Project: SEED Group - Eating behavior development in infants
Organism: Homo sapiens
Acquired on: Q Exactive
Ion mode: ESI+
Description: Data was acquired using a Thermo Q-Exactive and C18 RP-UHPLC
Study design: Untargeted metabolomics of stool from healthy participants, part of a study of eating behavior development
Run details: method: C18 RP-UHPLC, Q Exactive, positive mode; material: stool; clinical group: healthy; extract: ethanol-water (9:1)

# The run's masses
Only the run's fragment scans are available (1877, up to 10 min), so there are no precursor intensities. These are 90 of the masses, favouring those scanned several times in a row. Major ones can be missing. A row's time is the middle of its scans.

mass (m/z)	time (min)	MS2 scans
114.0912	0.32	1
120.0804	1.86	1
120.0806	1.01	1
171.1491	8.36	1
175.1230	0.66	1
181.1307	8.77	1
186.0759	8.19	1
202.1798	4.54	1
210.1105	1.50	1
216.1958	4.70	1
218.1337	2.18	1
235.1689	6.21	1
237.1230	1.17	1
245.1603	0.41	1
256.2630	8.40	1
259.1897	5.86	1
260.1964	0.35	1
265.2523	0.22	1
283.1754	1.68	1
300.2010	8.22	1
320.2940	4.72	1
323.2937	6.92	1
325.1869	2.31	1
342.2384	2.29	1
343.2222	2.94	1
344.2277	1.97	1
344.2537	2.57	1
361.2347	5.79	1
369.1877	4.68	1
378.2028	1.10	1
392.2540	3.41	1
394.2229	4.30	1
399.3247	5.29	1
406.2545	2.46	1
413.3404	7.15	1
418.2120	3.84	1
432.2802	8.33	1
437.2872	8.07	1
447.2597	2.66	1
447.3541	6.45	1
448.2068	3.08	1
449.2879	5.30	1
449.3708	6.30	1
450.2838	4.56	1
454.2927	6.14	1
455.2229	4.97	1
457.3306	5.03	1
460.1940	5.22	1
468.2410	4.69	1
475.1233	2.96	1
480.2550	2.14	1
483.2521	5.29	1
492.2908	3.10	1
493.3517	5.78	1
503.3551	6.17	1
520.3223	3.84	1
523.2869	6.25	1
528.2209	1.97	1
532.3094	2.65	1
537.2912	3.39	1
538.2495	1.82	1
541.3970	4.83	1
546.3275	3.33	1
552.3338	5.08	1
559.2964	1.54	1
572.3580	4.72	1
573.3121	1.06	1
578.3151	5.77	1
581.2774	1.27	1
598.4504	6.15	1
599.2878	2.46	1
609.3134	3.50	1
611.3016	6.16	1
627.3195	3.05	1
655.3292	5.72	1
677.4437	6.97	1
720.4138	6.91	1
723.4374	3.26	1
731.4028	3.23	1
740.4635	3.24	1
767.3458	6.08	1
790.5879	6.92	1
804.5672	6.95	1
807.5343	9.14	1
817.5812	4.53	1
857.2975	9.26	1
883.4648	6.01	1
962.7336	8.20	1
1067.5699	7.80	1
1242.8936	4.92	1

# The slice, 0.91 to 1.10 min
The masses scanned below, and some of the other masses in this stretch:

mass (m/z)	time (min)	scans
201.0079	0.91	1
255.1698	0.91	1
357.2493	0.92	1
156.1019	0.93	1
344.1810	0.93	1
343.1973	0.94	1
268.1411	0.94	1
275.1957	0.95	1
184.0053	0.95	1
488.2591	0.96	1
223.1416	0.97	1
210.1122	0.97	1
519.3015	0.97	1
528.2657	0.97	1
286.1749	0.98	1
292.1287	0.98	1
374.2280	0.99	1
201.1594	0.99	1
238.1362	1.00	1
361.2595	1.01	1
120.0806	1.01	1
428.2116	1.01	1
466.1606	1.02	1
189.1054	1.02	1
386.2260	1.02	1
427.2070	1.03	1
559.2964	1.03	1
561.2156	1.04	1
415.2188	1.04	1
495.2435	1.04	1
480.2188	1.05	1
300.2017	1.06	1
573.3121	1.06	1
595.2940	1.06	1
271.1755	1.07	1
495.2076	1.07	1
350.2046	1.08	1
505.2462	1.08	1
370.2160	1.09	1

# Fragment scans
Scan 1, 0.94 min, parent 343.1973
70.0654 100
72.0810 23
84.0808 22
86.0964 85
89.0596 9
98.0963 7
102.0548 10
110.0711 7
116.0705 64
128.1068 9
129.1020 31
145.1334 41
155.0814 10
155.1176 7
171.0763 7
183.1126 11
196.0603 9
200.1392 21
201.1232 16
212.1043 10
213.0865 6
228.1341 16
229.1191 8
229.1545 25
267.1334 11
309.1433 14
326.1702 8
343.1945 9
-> Likely formula C15H26N4O5 ([M+H]+, ion C15H27N4O5+). Likely class: Carboxylic acids and derivatives.
Peaks:
  70.0654 = C4H8N+
  72.0810 = C4H10N+
  84.0808 = C5H10N+
  86.0964 = C5H12N+
  89.0596 = C4H9O2+
  98.0963 = C6H12N+
  102.0548 = C4H8NO2+
  110.0711 = C5H8N3+
  116.0705 = C5H10NO2+
  128.1068 = C7H14NO+
  129.1020 = C6H13N2O+
  145.1334 = C7H17N2O+
  155.0814 = C7H11N2O2+
  155.1176 = C8H15N2O+
  171.0763 = C7H11N2O3+
  183.1126 = C9H15N2O2+
  196.0603 = C9H10NO4+
  200.1392 = C9H18N3O2+
  201.1232 = C9H17N2O3+
  213.0865 = C9H13N2O4+
  228.1341 = C10H18N3O3+
  229.1191 = C10H17N2O4+
  229.1545 = C11H21N2O3+
  267.1334 = C13H19N2O4+ (loss of C2H8N2O)
  326.1702 = C15H24N3O5+ (loss of NH3)
  343.1945 = C15H27N4O5+ (precursor)
Ranked candidates for C15H26N4O5 [M+H]+:
  Asn-Ile-Pro, CCC(C)C(NC(=O)C(N)CC(N)=O)C(=O)N1CCCC1C(=O)O: 0.14
  Asn-Leu-Pro, CC(C)CC(NC(=O)C(N)CC(N)=O)C(=O)N1CCCC1C(=O)O: 0.03
  not listed: 0.83

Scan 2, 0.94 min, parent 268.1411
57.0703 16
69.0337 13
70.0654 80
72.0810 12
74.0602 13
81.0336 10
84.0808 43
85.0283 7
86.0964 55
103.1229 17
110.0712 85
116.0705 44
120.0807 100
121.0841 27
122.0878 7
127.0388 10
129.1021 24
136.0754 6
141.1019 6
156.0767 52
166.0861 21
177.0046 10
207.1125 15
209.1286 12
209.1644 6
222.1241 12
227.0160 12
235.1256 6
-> Candidate ion formulas, none certain: C11H18N5O3+ 0.12. Low-mass fragments fit 129.1021 C6H13N2O+, 120.0807 C8H10N+, 116.0705 C5H10NO2+, 110.0712 C5H8N3+, 103.1229 C5H15N2+, 86.0964 C5H12N+, 84.0808 C5H10N+, 81.0336 C5H5O+, 74.0602 C3H8NO+, 72.0810 C4H10N+, 70.0654 C4H8N+, 69.0337 C4H5O+, 57.0703 C4H9+. Possible markers: 120.0807 (phenylalanine immonium), 110.0712 (histidine immonium), 86.0964 (leucine or isoleucine immonium).

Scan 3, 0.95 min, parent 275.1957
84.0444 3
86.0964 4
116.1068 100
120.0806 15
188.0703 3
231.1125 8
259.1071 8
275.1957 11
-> Likely formula C13H26N2O4 ([M+H]+, ion C13H27N2O4+). Likely class: Carboxylic acids and derivatives.
Peaks:
  86.0964 = C5H12N+
  116.1068 = C6H14NO+
  120.0806 = C8H10N+
  275.1957 = C13H27N2O4+ (precursor)

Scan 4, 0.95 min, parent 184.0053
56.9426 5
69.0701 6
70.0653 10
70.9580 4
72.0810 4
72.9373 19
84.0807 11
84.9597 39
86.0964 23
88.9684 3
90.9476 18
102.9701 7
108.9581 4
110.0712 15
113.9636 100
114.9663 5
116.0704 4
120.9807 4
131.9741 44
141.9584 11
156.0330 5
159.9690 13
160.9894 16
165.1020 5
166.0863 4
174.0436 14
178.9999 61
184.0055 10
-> Reads as inorganic or metal-containing ion.

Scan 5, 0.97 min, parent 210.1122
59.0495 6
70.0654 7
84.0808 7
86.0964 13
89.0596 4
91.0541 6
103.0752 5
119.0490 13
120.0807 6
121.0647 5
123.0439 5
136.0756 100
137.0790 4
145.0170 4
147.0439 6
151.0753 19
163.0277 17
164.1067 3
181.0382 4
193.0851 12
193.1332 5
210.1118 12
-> Formula C11H15NO3, ion [M+H]+. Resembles Tyrosine ethyl ester (CCOC(=O)C(N)Cc1ccc(O)cc1) but not peak for peak; possibly an isomer. Belongs to Organic acids and derivatives / Carboxylic acids and derivatives.
Peaks:
  91.0541 = C7H7+
  119.0490 = C8H7O+ (loss of C3H9NO2)
  121.0647 = C8H9O+ (loss of C3H7NO2)
  123.0439 = C7H7O2+ (loss of C4H9NO)
  136.0756 = C8H10NO+ (loss of C3H6O2)
  147.0439 = C9H7O2+
  151.0753 = C9H11O2+ (loss of C2H5NO)
  193.0851 = C11H13O3+ (loss of NH3)
  210.1118 = C11H16NO3+ (precursor)

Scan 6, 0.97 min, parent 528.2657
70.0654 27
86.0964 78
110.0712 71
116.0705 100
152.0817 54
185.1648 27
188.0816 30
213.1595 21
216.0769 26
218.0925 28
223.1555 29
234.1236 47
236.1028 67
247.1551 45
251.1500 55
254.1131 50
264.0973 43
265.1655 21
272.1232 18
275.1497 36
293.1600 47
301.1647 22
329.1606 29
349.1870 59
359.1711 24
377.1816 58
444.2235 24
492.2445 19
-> Likely formula C23H37N5O9 ([M+H]+, ion C23H38N5O9+). Likely class: Carboxylic acids and derivatives.
Peaks:
  70.0654 = C4H8N+
  86.0964 = C5H12N+
  110.0712 = C5H8N3+
  116.0705 = C5H10NO2+
  152.0817 = C7H10N3O+
  185.1648 = C10H21N2O+
  188.0816 = C10H10N3O+
  213.1595 = C11H21N2O2+
  216.0769 = C11H10N3O2+
  218.0925 = C11H12N3O2+
  223.1555 = C11H19N4O+
  234.1236 = C12H16N3O2+
  236.1028 = C11H14N3O3+
  247.1551 = C13H19N4O+
  254.1131 = C11H16N3O4+
  264.0973 = C12H14N3O4+
  272.1232 = C11H18N3O5+
  329.1606 = C16H25O7+
  359.1711 = C17H27O8+
  492.2445 = C23H34N5O7+ (loss of 2 H2O)
Ranked candidates for C23H37N5O9 [M+H]+:
  CC(C)CC(NC(=O)C(Cc1cnc[nH]1)NCC(=O)C(O)C(O)C(O)CO)C(=O)N1CCCC1C(=O)O (in silico): 0.15
  CCC(C)C(NC(=O)C(Cc1cnc[nH]1)NCC(=O)C(O)C(O)C(O)CO)C(=O)N1CCCC1C(=O)O (in silico): 0.05
  not listed: 0.80

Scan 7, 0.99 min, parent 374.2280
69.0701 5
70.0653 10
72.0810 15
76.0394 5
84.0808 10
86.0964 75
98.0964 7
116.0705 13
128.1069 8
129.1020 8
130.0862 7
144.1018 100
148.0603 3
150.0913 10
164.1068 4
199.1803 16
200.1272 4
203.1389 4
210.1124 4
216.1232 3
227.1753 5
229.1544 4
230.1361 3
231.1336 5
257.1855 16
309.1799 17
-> Likely formula C17H31N3O6 ([M+H]+, ion C17H32N3O6+).
Peaks:
  69.0701 = C5H9+
  70.0653 = C4H8N+
  72.0810 = C4H10N+
  76.0394 = C2H6NO2+
  84.0808 = C5H10N+
  86.0964 = C5H12N+
  98.0964 = C6H12N+
  116.0705 = C5H10NO2+
  128.1069 = C7H14NO+
  129.1020 = C6H13N2O+
  130.0862 = C6H12NO2+
  144.1018 = C7H14NO2+
  150.0913 = C9H12NO+
  199.1803 = C11H23N2O+
  200.1272 = C10H18NO3+
  210.1124 = C11H16NO3+
  227.1753 = C12H23N2O2+
  231.1336 = C10H19N2O4+
  257.1855 = C13H25N2O3+
  309.1799 = C16H25N2O4+

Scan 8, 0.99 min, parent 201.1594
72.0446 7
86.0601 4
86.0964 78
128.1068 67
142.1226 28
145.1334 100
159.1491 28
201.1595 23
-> C10H20N2O2, [M+H]+, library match (level 2). SMILES CCC(=O)NCCCCCNC(C)=O.
Peaks:
  72.0446 = C3H6NO+
  86.0601 = C4H8NO+
  86.0964 = C5H12N+
  128.1068 = C7H14NO+ (loss of C3H7NO)
  142.1226 = C8H16NO+ (piece *CCCCCNC(=O)CC)
  145.1334 = C7H17N2O+ (piece *NCCCCCNC(C)=O)
  159.1491 = C8H19N2O+ (loss of C2H2O)
  201.1595 = C10H21N2O2+ (precursor)

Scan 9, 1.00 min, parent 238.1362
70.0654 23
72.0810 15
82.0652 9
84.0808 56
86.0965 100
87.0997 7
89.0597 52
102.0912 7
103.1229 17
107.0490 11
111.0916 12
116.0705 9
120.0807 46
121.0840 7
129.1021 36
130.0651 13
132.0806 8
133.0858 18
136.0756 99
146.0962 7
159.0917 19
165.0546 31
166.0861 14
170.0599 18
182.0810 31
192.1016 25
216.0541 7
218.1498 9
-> Low-mass fragments fit 146.0962 C10H12N+, 132.0806 C9H10N+, 120.0807 C8H10N+, 111.0916 C6H11N2+, 86.0965 C5H12N+, 84.0808 C5H10N+, 82.0652 C5H8N+, 72.0810 C4H10N+, 70.0654 C4H8N+. Possible markers: 120.0807 (phenylalanine immonium), 86.0965 (leucine or isoleucine immonium), 84.0808 (lysine or pipecolate immonium).

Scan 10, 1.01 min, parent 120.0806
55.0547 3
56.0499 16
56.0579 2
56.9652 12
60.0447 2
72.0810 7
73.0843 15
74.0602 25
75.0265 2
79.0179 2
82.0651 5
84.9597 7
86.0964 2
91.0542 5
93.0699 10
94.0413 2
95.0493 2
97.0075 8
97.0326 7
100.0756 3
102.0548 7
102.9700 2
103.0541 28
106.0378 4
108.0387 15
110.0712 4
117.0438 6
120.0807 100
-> The ion is C8H10N+.

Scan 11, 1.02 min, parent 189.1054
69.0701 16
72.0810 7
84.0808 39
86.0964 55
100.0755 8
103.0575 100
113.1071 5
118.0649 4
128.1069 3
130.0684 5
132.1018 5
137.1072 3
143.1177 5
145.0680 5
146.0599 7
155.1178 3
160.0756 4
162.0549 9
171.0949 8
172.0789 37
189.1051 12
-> Tentative composition C8H17N2OS+.
Peaks:
  69.0701 = C5H9+
  72.0810 = C4H10N+
  84.0808 = C5H10N+
  86.0964 = C5H12N+
  100.0755 = C5H10NO+ (loss of C3H7NS)
  103.0575 = C5H11S+ (loss of C3H6N2O)
  113.1071 = C6H13N2+ (loss of C2H4OS)
  130.0684 = C6H12NS+ (loss of C2H5NO)
  143.1177 = C7H15N2O+ (loss of CH2S)
  145.0680 = C7H13OS+ (loss of CH4N2)
  171.0949 = C8H15N2S+ (loss of H2O)
  172.0789 = C8H14NOS+ (loss of NH3)
  189.1051 = C8H17N2OS+ (precursor)

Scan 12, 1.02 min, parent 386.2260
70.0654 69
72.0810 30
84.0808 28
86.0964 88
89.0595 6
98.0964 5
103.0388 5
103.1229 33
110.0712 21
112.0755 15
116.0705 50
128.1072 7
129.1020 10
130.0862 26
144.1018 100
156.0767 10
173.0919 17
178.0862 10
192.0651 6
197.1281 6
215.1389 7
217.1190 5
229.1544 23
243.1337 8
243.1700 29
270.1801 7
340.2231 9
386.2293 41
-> Tentative composition C18H32N3O6+. This scan alone may not settle the call.
Peaks:
  70.0654 = C4H8N+
  72.0810 = C4H10N+
  84.0808 = C5H10N+
  86.0964 = C5H12N+
  89.0595 = C4H9O2+
  98.0964 = C6H12N+
  103.0388 = C4H7O3+
  103.1229 = C5H15N2+
  110.0712 = C5H8N3+
  112.0755 = C6H10NO+
  116.0705 = C5H10NO2+
  128.1072 = C7H14NO+
  129.1020 = C6H13N2O+
  130.0862 = C6H12NO2+
  144.1018 = C7H14NO2+
  156.0767 = C6H10N3O2+
  173.0919 = C7H13N2O3+
  178.0862 = C10H12NO2+
  192.0651 = C10H10NO3+
  197.1281 = C10H17N2O2+
  215.1389 = C10H19N2O3+
  217.1190 = C9H17N2O4+
  229.1544 = C11H21N2O3+
  243.1337 = C11H19N2O4+
  243.1700 = C12H23N2O3+
  270.1801 = C13H24N3O3+
  340.2231 = C17H30N3O4+ (loss of CH2O2)
  386.2293 = C18H32N3O6+ (precursor)

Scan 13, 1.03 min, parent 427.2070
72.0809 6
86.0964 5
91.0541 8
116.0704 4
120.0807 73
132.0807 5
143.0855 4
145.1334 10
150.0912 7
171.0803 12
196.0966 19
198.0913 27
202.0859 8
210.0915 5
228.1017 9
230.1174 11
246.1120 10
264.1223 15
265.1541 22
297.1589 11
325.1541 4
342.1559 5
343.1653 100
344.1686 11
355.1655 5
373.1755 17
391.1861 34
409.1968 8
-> Likely formula C20H30N2O8 ([M+H]+, ion C20H31N2O8+). Likely class: Carboxylic acids and derivatives.
Peaks:
  72.0809 = C4H10N+
  86.0964 = C5H12N+
  91.0541 = C7H7+
  120.0807 = C8H10N+
  132.0807 = C9H10N+
  143.0855 = C11H11+
  145.1334 = C7H17N2O+
  150.0912 = C9H12NO+
  171.0803 = C12H11O+
  196.0966 = C10H14NO3+
  198.0913 = C13H12NO+
  202.0859 = C12H12NO2+
  210.0915 = C14H12NO+
  228.1017 = C14H14NO2+
  230.1174 = C14H16NO2+
  246.1120 = C14H16NO3+
  264.1223 = C14H18NO4+
  265.1541 = C14H21N2O3+
  297.1589 = C18H21N2O2+
  342.1559 = C16H24NO7+ (loss of C4H7NO)
  343.1653 = C19H23N2O4+
  355.1655 = C20H23N2O4+
  373.1755 = C20H25N2O5+ (loss of 3 H2O)
  391.1861 = C20H27N2O6+ (loss of 2 H2O)
  409.1968 = C20H29N2O7+ (loss of H2O)
Ranked candidates for C20H30N2O8 [M+H]+:
  CC(C)C(NC(=O)C(Cc1ccccc1)NCC(=O)C(O)C(O)C(O)CO)C(=O)O (in silico): 0.13
  not listed: 0.87

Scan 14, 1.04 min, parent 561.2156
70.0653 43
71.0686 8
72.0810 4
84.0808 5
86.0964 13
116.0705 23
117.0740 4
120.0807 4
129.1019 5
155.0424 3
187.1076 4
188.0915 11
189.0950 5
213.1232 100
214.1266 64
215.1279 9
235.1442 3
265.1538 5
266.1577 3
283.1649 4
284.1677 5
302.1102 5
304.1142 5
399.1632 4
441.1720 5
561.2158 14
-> Low-mass fragments fit 116.0705 C5H10NO2+, 86.0964 C5H12N+, 70.0653 C4H8N+. Possible markers: 70.0653 (proline immonium).

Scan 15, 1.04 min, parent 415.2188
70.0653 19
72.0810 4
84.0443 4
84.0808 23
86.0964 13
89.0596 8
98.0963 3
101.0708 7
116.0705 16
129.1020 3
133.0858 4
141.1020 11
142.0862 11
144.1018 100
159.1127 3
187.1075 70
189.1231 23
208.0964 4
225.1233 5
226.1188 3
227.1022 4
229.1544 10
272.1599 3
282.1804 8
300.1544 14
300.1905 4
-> Likely formula C18H30N4O7 ([M+H]+, ion C18H31N4O7+). This scan alone may not settle the call.
Peaks:
  70.0653 = C4H8N+
  72.0810 = C4H10N+
  84.0443 = C4H6NO+
  84.0808 = C5H10N+
  86.0964 = C5H12N+
  89.0596 = C4H9O2+
  101.0708 = C4H9N2O+
  116.0705 = C5H10NO2+
  141.1020 = C7H13N2O+
  142.0862 = C7H12NO2+
  144.1018 = C7H14NO2+
  187.1075 = C8H15N2O3+
  189.1231 = C8H17N2O3+
  208.0964 = C11H14NO3+
  225.1233 = C11H17N2O3+
  227.1022 = C10H15N2O4+
  229.1544 = C11H21N2O3+
  282.1804 = C14H24N3O3+
  300.1544 = C13H22N3O5+

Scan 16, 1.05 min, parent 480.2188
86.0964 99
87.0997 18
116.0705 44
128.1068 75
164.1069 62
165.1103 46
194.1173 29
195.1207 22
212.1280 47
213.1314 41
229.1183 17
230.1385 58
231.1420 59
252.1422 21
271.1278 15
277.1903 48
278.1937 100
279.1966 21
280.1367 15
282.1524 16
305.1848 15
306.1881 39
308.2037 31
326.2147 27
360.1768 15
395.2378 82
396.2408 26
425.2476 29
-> Likely formula C19H33N3O11 ([M+H]+, ion C19H34N3O11+). This scan alone may not settle the call.
Peaks:
  86.0964 = C5H12N+
  116.0705 = C5H10NO2+
  128.1068 = C7H14NO+
  164.1069 = C10H14NO+
  194.1173 = C11H16NO2+
  212.1280 = C11H18NO3+
  229.1183 = C10H17N2O4+
  230.1385 = C11H20NO4+
  271.1278 = C12H19N2O5+
  277.1903 = C16H25N2O2+
  305.1848 = C17H25N2O3+
  360.1768 = C15H26N3O7+

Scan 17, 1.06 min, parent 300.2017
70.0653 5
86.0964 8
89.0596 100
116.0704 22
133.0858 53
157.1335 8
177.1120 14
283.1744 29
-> The ion is C12H30NO7+. Likely class: Organooxygen compounds.
Peaks:
  89.0596 = C4H9O2+
  133.0858 = C6H13O3+
  283.1744 = C12H27O7+ (loss of NH3)

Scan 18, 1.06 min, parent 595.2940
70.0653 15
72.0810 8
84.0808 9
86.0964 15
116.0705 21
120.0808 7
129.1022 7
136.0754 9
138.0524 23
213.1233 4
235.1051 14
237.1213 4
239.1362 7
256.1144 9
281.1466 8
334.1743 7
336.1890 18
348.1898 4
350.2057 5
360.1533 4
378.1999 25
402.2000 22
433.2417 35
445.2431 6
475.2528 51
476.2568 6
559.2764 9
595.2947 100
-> Likely formula C26H44N4O10 ([M+Na]+, ion C26H44N4NaO10+).
Peaks:
  70.0653 = C4H8N+
  72.0810 = C4H10N+
  84.0808 = C5H10N+
  86.0964 = C5H12N+
  116.0705 = C5H10NO2+
  120.0808 = C8H10N+
  129.1022 = C6H13N2O+
  136.0754 = C8H10NO+
  138.0524 = C5H9NNaO2+
  213.1233 = C10H17N2O3+
  235.1051 = C10H16N2NaO3+
  237.1213 = C10H18N2NaO3+
  239.1362 = C10H20N2NaO3+
  336.1890 = C15H27N3NaO4+
  360.1533 = C16H23N3NaO5+
  378.1999 = C17H29N3NaO5+
  402.2000 = C19H29N3NaO5+
  433.2417 = C20H34N4NaO5+
  595.2947 = C26H44N4NaO10+ (precursor)

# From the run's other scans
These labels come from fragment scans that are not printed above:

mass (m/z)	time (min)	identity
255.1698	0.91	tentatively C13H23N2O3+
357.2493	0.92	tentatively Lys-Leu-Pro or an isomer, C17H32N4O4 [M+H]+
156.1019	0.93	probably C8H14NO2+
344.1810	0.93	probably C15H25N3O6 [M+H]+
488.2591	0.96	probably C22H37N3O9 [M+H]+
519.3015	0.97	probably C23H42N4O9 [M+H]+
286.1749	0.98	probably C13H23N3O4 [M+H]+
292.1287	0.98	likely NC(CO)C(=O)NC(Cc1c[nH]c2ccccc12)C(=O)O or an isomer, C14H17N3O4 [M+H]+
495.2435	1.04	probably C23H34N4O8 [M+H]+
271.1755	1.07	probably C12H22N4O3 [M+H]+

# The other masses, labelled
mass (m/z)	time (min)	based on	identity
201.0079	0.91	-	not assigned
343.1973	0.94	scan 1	probably C15H26N4O5 [M+H]+
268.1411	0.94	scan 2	not assigned
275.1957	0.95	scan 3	probably C13H26N2O4 [M+H]+
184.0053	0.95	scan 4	probably an inorganic or metal-containing ion
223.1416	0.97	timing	probably [M+Na]+ of the molecule that gives 201.1594 (putatively CCC(=O)NCCCCCNC(C)=O)
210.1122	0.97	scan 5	tentatively Tyrosine ethyl ester or an isomer, C11H15NO3 [M+H]+
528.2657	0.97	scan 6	probably C23H37N5O9 [M+H]+
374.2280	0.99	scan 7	probably C17H31N3O6 [M+H]+
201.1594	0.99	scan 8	putatively CCC(=O)NCCCCCNC(C)=O, C10H20N2O2 [M+H]+
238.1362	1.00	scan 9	not assigned
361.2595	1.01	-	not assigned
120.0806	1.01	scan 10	probably C8H10N+
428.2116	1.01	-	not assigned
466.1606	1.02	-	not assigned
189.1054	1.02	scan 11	tentatively C8H17N2OS+
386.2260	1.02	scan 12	tentatively C18H32N3O6+
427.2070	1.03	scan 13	probably C20H30N2O8 [M+H]+
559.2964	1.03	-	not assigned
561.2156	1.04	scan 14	not assigned
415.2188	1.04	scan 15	probably C18H30N4O7 [M+H]+
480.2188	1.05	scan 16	probably C19H33N3O11 [M+H]+
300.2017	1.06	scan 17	C12H30NO7+
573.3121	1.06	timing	probably [M+H]+ of the molecule that gives 595.2940 (C26H44N4O10)
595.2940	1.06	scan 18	probably C26H44N4O10 [M+Na]+
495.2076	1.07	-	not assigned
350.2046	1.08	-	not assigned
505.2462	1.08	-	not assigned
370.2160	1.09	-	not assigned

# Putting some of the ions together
- At 0.99 min, 2 masses probably come from one molecule, putatively CCC(=O)NCCCCCNC(C)=O (C10H20N2O2): 201.1594 [M+H]+ and 223.1416 [M+Na]+.
- At 1.06 min, 2 masses probably come from one molecule, C26H44N4O10: 595.2940 [M+Na]+ and 573.3121 [M+H]+.